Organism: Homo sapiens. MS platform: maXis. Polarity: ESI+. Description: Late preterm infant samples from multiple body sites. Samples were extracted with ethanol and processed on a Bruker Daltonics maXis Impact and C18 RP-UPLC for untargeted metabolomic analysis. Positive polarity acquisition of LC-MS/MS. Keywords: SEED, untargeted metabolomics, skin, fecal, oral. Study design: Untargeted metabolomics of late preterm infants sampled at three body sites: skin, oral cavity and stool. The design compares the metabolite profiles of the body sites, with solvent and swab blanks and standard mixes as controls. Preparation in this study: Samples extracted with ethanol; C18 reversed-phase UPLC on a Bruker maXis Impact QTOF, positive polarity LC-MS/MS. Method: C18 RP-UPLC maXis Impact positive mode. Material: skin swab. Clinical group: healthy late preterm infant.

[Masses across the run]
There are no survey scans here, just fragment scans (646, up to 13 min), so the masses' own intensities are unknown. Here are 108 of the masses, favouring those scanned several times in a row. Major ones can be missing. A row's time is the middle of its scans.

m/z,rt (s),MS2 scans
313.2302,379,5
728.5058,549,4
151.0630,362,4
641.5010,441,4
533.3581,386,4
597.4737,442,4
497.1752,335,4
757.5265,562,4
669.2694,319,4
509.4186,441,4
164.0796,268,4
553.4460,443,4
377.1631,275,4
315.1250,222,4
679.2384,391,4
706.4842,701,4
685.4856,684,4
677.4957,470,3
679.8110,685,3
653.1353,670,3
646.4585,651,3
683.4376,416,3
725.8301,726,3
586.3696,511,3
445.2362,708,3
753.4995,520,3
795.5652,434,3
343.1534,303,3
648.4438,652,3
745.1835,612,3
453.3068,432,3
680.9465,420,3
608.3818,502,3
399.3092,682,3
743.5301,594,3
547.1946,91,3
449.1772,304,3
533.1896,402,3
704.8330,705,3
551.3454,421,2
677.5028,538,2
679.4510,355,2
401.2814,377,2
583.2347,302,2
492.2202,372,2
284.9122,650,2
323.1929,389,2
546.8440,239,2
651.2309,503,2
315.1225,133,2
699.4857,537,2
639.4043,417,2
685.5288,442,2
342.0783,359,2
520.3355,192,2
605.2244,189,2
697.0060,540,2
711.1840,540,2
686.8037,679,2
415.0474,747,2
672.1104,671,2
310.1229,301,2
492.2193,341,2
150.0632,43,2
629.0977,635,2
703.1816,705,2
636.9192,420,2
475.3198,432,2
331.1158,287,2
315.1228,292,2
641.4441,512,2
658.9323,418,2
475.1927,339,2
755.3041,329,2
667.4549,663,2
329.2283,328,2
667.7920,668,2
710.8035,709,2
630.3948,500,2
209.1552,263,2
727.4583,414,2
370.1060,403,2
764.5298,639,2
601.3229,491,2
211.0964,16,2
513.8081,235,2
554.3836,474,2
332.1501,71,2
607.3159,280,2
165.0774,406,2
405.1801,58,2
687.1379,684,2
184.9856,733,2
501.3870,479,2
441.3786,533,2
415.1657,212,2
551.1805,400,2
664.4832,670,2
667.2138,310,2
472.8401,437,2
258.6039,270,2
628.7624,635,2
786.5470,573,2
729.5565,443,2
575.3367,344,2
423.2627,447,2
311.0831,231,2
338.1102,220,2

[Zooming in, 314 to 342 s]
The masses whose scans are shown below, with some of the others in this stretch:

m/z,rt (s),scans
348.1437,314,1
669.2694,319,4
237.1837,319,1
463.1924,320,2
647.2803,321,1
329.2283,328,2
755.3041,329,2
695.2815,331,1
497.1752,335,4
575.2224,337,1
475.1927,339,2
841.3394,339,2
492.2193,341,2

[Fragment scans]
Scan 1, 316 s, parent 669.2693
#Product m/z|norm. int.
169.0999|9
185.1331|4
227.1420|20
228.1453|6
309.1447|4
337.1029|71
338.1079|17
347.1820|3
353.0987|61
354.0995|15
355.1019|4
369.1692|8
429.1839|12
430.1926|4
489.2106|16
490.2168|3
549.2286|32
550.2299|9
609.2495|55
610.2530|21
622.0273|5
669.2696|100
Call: Ion formula probably C30H46NaO15+.
Peak assignments:
- m/z 669.2696 C30H46NaO15+ (precursor)
- m/z 609.2495 C28H42NaO13+ (loss of C2H4O2)
- m/z 489.2106 C24H34NaO9+
- m/z 369.1692 C20H26NaO5+
- m/z 309.1447 C18H22NaO3+
- m/z 185.1331 C14H17+

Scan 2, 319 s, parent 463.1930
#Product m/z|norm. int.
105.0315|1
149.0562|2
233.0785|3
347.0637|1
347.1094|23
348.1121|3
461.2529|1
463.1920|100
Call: C22H32NaO9+; most likely C22H32O9 as [M+Na]+. No structure assigned.
Peak assignments:
- m/z 463.1920 C22H32NaO9+ (precursor)
- m/z 347.1094 C16H20NaO7+
- m/z 149.0562 C7H10NaO2+
- m/z 105.0315 C5H6NaO+

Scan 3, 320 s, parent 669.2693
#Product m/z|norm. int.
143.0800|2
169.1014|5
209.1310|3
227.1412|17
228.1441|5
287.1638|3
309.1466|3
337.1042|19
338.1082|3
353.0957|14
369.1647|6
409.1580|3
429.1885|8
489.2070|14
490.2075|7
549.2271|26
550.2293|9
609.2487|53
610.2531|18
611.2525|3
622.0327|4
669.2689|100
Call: Ion formula probably C30H46NaO15+. This scan alone may not settle the call.
Peak assignments:
- m/z 669.2689 C30H46NaO15+ (precursor)
- m/z 609.2487 C28H42NaO13+ (loss of C2H4O2)
- m/z 549.2271 C26H38NaO11+
- m/z 489.2070 C24H34NaO9+
- m/z 429.1885 C22H30NaO7+
- m/z 409.1580 C13H29O14+
- m/z 369.1647 C20H26NaO5+
- m/z 169.1014 C13H13+

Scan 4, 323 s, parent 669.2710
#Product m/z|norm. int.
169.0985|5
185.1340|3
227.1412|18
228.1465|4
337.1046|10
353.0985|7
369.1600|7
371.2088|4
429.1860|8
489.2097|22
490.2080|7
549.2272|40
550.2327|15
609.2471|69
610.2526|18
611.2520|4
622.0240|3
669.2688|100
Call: C30H46NaO15+; most likely C30H46O15 as [M+Na]+. No structure assigned. This scan alone may not settle the call.
Peak assignments:
- m/z 669.2688 C30H46NaO15+ (precursor)
- m/z 609.2471 C28H42NaO13+ (loss of C2H4O2)
- m/z 549.2272 C26H38NaO11+
- m/z 489.2097 C24H34NaO9+
- m/z 429.1860 C22H30NaO7+
- m/z 185.1340 C14H17+

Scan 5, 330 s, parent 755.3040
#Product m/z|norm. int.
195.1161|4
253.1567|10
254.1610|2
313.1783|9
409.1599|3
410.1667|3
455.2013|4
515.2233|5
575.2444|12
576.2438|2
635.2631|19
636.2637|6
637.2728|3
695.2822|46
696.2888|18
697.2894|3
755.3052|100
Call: Ion formula probably C34H52NaO17+.
Peak assignments:
- m/z 755.3052 C34H52NaO17+ (precursor)
- m/z 695.2822 C32H48NaO15+ (loss of C2H4O2)
- m/z 575.2444 C28H40NaO11+
- m/z 515.2233 C26H36NaO9+
- m/z 455.2013 C24H32NaO7+

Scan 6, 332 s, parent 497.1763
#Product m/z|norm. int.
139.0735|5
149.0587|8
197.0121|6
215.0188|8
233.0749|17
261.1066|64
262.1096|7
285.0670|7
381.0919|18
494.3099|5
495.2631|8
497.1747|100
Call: Ion formula probably C25H30NaO9+. This scan alone may not settle the call.

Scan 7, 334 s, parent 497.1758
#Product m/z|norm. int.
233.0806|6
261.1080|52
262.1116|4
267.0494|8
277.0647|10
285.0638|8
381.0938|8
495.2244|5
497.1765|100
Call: C25H30NaO9+; most likely C25H30O9 as [M+Na]+. No structure assigned. Likely class: Benzene and substituted derivatives. This scan alone may not settle the call.
Peak assignments:
- m/z 497.1765 C25H30NaO9+ (precursor)
- m/z 381.0938 C19H18NaO7+
- m/z 285.0638 C12H13O8+
- m/z 261.1080 C13H18NaO4+

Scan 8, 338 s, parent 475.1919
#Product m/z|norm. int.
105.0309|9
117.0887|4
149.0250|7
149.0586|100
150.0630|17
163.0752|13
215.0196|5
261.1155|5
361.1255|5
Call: Elutes with scan 7, and the two masses fit one molecule, C25H30O9, as [M+Na]+ there and [M+H]+ here. So this ion is probably C25H31O9+.
Peak assignments:
- m/z 361.1255 C19H21O7+
- m/z 261.1155 C15H17O4+
- m/z 215.0196 C8H7O7+
- m/z 163.0752 C10H11O2+
- m/z 149.0586 C9H9O2+
- m/z 149.0250 C8H5O3+

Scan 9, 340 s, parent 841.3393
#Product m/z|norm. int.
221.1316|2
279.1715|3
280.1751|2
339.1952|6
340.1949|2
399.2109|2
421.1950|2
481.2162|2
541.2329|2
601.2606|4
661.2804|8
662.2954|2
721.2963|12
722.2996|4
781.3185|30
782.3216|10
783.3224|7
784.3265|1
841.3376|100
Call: Precursor loses C2H4O2 to 781.3185, C6H12O6 to 661.2804. No confident formula. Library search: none.

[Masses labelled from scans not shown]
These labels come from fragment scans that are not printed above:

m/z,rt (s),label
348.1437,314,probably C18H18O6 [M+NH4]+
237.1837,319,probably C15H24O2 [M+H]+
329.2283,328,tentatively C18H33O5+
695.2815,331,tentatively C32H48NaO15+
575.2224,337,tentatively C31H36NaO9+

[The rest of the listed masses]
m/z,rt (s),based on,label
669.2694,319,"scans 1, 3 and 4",probably C30H46O15 [M+Na]+
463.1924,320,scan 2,probably C22H32O9 [M+Na]+
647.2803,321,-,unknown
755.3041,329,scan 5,tentatively C34H52NaO17+
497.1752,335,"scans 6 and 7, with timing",probably [M+Na]+ of the molecule that gives 475.1927 (C25H30O9)
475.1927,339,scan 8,probably C25H30O9 [M+H]+
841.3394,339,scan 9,unknown
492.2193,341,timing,probably [M+NH4]+ of the molecule that gives 475.1927 (C25H30O9)

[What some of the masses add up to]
- At 339 s, 3 masses probably come from one molecule, C25H30O9: 475.1927 [M+H]+, 497.1752 [M+Na]+ and 492.2193 [M+NH4]+.